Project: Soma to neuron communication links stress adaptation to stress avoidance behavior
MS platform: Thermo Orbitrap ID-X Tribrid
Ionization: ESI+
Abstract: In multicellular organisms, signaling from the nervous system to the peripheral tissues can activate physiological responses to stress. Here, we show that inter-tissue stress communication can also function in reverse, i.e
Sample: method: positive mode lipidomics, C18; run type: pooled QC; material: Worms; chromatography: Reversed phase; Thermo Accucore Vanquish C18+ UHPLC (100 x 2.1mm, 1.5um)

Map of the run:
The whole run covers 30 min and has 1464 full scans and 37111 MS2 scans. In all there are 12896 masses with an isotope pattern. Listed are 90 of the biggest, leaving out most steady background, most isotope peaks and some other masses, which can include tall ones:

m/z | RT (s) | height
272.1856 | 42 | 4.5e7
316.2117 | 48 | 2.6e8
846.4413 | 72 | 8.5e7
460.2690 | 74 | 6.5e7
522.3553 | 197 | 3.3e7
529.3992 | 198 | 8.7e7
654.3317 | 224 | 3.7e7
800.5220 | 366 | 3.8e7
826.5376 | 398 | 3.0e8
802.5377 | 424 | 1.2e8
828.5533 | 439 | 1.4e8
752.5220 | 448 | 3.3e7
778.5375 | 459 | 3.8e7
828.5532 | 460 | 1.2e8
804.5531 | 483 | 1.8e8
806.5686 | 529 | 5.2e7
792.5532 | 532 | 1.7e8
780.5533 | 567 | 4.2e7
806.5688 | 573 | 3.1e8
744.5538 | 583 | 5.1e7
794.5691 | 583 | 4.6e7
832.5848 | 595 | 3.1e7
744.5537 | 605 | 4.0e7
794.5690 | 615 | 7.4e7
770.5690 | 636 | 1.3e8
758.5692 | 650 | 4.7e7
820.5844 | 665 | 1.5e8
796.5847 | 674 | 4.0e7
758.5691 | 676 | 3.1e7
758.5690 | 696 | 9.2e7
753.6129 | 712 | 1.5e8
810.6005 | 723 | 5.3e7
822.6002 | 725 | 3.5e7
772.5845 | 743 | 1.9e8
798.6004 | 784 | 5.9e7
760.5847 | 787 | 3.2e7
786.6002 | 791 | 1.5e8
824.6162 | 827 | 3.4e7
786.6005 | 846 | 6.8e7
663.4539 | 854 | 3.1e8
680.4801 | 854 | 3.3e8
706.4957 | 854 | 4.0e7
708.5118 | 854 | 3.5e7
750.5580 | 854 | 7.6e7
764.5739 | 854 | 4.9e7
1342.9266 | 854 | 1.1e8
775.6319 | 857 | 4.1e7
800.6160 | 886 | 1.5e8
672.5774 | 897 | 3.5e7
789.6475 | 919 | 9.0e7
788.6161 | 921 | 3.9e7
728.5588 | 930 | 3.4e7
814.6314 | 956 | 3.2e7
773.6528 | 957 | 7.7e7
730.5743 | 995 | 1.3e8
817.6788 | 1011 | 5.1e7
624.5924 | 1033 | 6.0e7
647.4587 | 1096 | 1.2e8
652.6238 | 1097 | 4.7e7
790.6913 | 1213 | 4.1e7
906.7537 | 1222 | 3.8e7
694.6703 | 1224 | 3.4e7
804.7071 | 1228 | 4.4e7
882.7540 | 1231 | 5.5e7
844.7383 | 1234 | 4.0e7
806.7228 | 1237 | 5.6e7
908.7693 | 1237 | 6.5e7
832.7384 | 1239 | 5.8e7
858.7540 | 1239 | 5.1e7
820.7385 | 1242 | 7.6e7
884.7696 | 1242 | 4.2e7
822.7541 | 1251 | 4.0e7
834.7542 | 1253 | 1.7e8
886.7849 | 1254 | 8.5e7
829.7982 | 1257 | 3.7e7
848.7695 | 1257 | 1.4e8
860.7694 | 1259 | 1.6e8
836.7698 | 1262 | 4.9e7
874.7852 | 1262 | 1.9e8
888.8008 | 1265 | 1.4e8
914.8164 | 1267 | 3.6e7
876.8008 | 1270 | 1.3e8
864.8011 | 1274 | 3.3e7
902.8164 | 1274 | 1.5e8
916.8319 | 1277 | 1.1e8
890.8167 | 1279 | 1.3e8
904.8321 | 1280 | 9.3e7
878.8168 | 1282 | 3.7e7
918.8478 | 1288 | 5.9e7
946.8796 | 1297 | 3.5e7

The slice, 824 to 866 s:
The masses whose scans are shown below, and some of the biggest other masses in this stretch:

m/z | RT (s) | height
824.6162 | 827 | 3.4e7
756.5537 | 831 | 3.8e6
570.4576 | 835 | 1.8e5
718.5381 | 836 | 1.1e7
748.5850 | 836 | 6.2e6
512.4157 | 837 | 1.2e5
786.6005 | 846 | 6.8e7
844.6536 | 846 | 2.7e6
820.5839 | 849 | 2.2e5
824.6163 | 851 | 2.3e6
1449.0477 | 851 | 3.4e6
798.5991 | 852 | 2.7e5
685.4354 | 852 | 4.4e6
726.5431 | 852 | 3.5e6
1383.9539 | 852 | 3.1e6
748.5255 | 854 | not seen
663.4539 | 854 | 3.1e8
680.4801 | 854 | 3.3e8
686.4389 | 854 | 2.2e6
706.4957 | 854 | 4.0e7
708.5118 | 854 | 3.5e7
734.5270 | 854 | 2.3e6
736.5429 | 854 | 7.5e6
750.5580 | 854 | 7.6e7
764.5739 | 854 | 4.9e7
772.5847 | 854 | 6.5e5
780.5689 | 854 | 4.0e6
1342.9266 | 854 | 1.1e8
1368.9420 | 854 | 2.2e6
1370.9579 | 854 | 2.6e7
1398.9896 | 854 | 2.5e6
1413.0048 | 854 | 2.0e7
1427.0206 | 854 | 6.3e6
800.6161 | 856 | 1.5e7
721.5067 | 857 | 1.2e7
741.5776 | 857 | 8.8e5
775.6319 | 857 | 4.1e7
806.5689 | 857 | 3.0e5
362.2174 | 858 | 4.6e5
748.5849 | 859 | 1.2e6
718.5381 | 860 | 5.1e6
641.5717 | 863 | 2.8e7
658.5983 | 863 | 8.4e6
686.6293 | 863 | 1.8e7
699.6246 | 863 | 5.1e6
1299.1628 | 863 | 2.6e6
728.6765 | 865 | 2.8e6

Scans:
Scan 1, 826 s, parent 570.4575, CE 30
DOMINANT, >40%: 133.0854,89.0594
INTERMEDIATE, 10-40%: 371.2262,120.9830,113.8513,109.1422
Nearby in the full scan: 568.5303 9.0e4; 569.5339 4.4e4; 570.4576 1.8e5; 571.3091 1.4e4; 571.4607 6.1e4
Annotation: Likely formula C29H60O9 ([M+NH4]+, ion C29H64NO9+). Confidence 0.92. Likely class: Organooxygen compounds.
Possible structures for C29H60O9 [M+NH4]+ (probability):
- CCCCCCCCCCCC(C)OCCOCCOCCOCCOCCOCCOCCOCCO (0.26)
- CCCCCCCCCCCCCOCCOCCOCCOCCOCCOCCOCCOCCO (0.14)
- CCCCCCCCCCC(CC)OCCOCCOCCOCCOCCOCCOCCOCCO (in silico) (0.04)
- CCCCCCC(CCCCCC)OCCOCCOCCOCCOCCOCCOCCOCCO (in silico) (0.03)
- none of these (0.53)
Assigned peaks:
- 371.2262: C16H35O9+ loss of C13H29N
- 133.0854: C6H13O3+
- 89.0594: C4H9O2+

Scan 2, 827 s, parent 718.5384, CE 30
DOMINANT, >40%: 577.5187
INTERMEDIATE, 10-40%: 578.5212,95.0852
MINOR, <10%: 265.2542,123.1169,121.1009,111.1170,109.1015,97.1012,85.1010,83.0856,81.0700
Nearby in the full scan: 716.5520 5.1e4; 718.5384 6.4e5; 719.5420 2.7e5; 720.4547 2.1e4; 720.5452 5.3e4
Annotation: PE 34:1, C39H76NO8P, [M+H]+; phosphatidylethanolamine by its class-specific fragments.
Assigned peaks:
- 577.5187: C37H69O4+ loss of C2H8NO4P
- 111.1170: C8H15+
- 109.1015: C8H13+
- 97.1012: C7H13+
- 95.0852: C7H11+
- 83.0856: C6H11+
- 81.0700: C6H9+

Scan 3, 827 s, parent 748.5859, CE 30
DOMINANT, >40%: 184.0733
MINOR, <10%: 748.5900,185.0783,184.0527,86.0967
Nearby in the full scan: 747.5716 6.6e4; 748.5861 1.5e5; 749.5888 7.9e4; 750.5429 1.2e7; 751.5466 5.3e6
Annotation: [M+H]+ of PC 33:0, C41H82NO8P (rule-based lipid annotation).
Assigned peaks:
- 748.5900: C41H83NO8P+ precursor
- 184.0733: C5H15NO4P+

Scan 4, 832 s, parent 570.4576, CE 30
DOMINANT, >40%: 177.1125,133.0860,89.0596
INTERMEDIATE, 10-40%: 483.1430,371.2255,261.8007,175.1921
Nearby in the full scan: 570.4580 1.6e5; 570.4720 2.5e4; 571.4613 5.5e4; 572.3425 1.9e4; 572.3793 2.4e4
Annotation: Likely formula C29H60O9 ([M+NH4]+, ion C29H64NO9+). Confidence 0.93. Likely class: Organooxygen compounds.
Possible structures for C29H60O9 [M+NH4]+ (probability):
- CCCCCCCCCCCC(C)OCCOCCOCCOCCOCCOCCOCCOCCO (0.26)
- CCCCCCCCCCCCCOCCOCCOCCOCCOCCOCCOCCOCCO (0.14)
- CCCCCCCCCCC(CC)OCCOCCOCCOCCOCCOCCOCCOCCO (in silico) (0.04)
- CCCCCCC(CCCCCC)OCCOCCOCCOCCOCCOCCOCCOCCO (in silico) (0.03)
- none of these (0.53)
Assigned peaks:
- 177.1125: C8H17O4+
- 133.0860: C6H13O3+
- 89.0596: C4H9O2+

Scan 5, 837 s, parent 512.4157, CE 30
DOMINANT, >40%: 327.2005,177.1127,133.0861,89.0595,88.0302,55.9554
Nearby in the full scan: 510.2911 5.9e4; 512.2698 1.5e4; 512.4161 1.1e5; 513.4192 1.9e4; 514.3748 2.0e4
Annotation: Likely formula C26H54O8 ([M+NH4]+, ion C26H58NO8+). Confidence 0.93. Likely class: Organooxygen compounds.
Assigned peaks:
- 327.2005: C14H31O8+ loss of C12H27N
- 177.1127: C8H17O4+
- 133.0861: C6H13O3+
- 89.0595: C4H9O2+
- 88.0302: C7H4+•

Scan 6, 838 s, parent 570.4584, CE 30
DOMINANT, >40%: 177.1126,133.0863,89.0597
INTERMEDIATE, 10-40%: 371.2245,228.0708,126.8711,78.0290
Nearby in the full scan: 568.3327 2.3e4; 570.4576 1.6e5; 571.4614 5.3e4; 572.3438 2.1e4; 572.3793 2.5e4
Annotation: Composition C29H64NO9+; not identified further. Confidence 0.97. Likely class: Organooxygen compounds.
Assigned peaks:
- 228.0708: C6H14NO8+
- 177.1126: C8H17O4+
- 133.0863: C6H13O3+
- 89.0597: C4H9O2+

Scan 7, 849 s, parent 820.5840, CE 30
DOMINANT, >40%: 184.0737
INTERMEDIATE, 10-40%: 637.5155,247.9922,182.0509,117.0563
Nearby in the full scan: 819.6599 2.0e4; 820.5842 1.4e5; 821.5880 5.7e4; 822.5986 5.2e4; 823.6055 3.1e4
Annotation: Composition C45H84NNaO8P+; not identified further. Confidence 0.92. Likely class: Glycerophospholipids. This ion alone may not settle the call.
Assigned peaks:
- 247.9922: C5H8NNaO7P+
- 117.0563: C8H7N+•

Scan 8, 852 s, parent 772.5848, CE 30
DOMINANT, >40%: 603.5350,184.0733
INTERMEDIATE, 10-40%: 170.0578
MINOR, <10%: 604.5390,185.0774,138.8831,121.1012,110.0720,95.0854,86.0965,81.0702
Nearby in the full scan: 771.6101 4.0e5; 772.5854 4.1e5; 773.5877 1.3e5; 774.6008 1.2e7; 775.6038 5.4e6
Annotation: Composition C43H83NO8P+; not identified further. Confidence 0.99. Likely class: Glycerophospholipids.
Assigned peaks:
- 603.5350: C39H71O4+ loss of C4H12NO4P
- 184.0733: C5H15NO4P+
- 170.0578: C4H13NO4P+
- 95.0854: C7H11+

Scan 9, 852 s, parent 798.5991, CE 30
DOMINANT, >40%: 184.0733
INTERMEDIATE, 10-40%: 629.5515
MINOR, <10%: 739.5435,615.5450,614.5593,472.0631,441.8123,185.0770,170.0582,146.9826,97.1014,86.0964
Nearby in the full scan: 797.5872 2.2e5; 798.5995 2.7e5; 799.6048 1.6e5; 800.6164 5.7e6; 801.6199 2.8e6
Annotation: Composition C45H85NO8P+; not identified further. Confidence 0.97. Likely class: Glycerophospholipids.
Assigned peaks:
- 629.5515: C44H71NO+•
- 615.5450: C37H76O4P+ loss of C8H9NO4
- 184.0733: C5H15NO4P+
- 170.0582: C4H13NO4P+
- 86.0964: C5H12N+

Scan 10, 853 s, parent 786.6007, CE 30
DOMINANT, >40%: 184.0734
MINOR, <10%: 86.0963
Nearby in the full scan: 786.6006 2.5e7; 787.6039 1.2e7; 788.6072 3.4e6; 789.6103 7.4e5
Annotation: Composition C44H85NO8P+; not identified further. Confidence 1.00. Likely class: Glycerophospholipids.
Assigned peaks:
- 184.0734: C5H15NO4P+

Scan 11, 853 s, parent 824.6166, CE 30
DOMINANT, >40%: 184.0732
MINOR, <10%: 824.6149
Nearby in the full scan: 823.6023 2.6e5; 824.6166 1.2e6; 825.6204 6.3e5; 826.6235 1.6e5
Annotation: Likely formula C47H86NO8P ([M+H]+, ion C47H87NO8P+). Confidence 1.00. Likely class: Glycerophospholipids.
Assigned peaks:
- 824.6149: C47H87NO8P+ precursor
- 184.0732: C5H15NO4P+

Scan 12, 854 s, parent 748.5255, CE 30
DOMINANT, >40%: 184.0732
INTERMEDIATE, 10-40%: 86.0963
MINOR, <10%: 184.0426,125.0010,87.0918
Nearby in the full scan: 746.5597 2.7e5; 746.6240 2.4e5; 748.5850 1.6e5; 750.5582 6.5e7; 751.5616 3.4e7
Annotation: Composition C41H76NNaO7P+; not identified further. Confidence 0.96. Likely class: Glycerophospholipids. This ion alone may not settle the call.
Assigned peaks:
- 86.0963: C5H12N+

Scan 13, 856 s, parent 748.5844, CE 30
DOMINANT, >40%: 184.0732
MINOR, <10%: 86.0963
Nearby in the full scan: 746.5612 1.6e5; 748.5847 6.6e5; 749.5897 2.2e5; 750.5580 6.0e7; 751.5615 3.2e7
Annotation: Fragments are those of a phosphatidylcholine. Mass fits PC 33:0, C41H82NO8P, as [M+H]+.
Assigned peaks:
- 184.0732: C5H15NO4P+
- 86.0963: C5H12N+

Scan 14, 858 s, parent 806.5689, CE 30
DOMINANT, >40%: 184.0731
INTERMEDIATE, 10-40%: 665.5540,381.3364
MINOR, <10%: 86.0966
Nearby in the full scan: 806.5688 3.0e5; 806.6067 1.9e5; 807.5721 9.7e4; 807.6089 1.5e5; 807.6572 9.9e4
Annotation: Composition C46H81NO8P+; not identified further. Confidence 0.93. Likely class: Glycerophospholipids.
Assigned peaks:
- 381.3364: C24H45O3+
- 184.0731: C5H15NO4P+
- 86.0966: C5H12N+

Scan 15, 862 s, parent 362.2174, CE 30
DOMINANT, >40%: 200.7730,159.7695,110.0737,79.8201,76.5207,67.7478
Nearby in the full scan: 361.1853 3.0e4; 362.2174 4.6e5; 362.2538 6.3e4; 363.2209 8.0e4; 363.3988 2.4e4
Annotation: Best ion formula, uncertain: C17H32NO7+. A better scan would help confirm this. Some main peaks are unassigned, so the spectrum may be mixed.

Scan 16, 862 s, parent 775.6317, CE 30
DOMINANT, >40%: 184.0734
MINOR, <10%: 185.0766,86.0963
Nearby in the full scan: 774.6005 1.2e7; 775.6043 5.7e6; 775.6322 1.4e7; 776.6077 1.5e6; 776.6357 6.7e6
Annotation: Likely the lipid SM 38:1;O3 (C43H88N2O7P, [M]+). Confidence 0.85.
Assigned peaks:
- 184.0734: C5H15NO4P+

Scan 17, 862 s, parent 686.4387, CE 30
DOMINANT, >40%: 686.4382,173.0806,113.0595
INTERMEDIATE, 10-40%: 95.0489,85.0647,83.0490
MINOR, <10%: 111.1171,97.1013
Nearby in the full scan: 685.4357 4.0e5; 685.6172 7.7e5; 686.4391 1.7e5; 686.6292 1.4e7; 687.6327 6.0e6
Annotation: Small ions: 173.0806 C8H13O4+, 113.0595 C6H9O2+, 111.1171 C8H15+, 97.1013 C7H13+, 95.0489 C6H7O+, 85.0647 C5H9O+, 83.0490 C5H7O+. The spectrum may be mixed.

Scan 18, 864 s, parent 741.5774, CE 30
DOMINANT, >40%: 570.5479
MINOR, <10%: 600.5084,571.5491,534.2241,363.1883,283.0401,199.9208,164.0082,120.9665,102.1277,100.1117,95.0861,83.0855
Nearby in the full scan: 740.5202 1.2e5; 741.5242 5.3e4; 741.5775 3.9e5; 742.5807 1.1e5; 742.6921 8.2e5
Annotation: Small ions: 102.1277 C6H16N+, 100.1117 C6H14N+, 83.0855 C6H11+.

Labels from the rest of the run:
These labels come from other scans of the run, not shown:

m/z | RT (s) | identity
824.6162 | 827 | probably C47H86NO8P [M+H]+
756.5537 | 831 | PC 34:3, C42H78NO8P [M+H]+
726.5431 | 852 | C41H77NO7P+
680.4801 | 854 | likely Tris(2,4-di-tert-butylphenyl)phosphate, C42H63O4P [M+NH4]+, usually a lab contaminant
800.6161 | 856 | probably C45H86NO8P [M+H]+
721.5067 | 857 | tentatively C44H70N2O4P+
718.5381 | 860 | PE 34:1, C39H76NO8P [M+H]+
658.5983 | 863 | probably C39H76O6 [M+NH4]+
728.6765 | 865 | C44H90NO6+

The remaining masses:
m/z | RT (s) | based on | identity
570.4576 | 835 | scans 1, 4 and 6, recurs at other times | probably C29H60O9 [M+NH4]+ (perhaps background, or a peak's tail)
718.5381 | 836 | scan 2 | PE 34:1, C39H76NO8P [M+H]+
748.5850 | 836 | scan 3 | PC 33:0, C41H82NO8P [M+H]+
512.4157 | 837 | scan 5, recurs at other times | probably C26H54O8 [M+NH4]+ (perhaps background, or a peak's tail)
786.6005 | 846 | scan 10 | C44H85NO8P+
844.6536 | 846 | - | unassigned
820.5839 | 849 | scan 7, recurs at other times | probably C45H84NNaO8P+ (perhaps background, or a peak's tail)
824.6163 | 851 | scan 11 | probably C47H86NO8P [M+H]+
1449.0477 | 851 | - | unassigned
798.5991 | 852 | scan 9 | C45H85NO8P+
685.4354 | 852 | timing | probably [M+Na]+ of the molecule that gives 680.4801 (likely Tris(2,4-di-tert-butylphenyl)phosphate), usually a lab contaminant
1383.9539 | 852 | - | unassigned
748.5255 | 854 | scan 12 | probably C41H76NNaO7P+ (not in the survey scan, so doubtful)
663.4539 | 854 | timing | probably [M+H]+ of the molecule that gives 680.4801 (likely Tris(2,4-di-tert-butylphenyl)phosphate), usually a lab contaminant
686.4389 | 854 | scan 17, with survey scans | probably an isotope peak of 685.4354
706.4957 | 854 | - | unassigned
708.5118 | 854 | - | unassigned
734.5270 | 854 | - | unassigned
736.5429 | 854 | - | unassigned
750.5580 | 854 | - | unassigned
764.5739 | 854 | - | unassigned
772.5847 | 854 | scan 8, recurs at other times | C43H83NO8P+ (perhaps background, or a peak's tail)
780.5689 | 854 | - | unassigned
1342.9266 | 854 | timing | probably [2M+NH4]+ of the molecule that gives 680.4801 (likely Tris(2,4-di-tert-butylphenyl)phosphate), usually a lab contaminant
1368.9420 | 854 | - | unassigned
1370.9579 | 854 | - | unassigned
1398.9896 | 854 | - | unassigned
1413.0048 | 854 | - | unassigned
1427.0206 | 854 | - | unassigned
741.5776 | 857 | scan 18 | unassigned
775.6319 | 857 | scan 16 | likely SM 38:1;O3, C43H88N2O7P [M]+
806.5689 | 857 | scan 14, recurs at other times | C46H81NO8P+ (perhaps background, or a peak's tail)
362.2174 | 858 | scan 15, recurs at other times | tentatively C17H32NO7+ (the spectrum may be mixed) (perhaps background, or a peak's tail)
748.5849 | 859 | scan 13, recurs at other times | PC 33:0, C41H82NO8P [M+H]+ (perhaps background, or a peak's tail)
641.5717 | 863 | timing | probably [M+H]+ of the molecule that gives 658.5983 (C39H76O6)
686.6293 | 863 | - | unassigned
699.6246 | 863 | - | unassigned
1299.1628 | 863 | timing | probably [2M+NH4]+ of the molecule that gives 658.5983 (C39H76O6)

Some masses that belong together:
- At 854 s, 4 masses probably come from one molecule, likely Tris(2,4-di-tert-butylphenyl)phosphate (C42H63O4P), usually a lab contaminant: 680.4801 [M+NH4]+, 663.4539 [M+H]+, 685.4354 [M+Na]+ and 1342.9266 [2M+NH4]+.
- At 863 s, 3 masses probably come from one molecule, C39H76O6: 658.5983 [M+NH4]+, 641.5717 [M+H]+ and 1299.1628 [2M+NH4]+.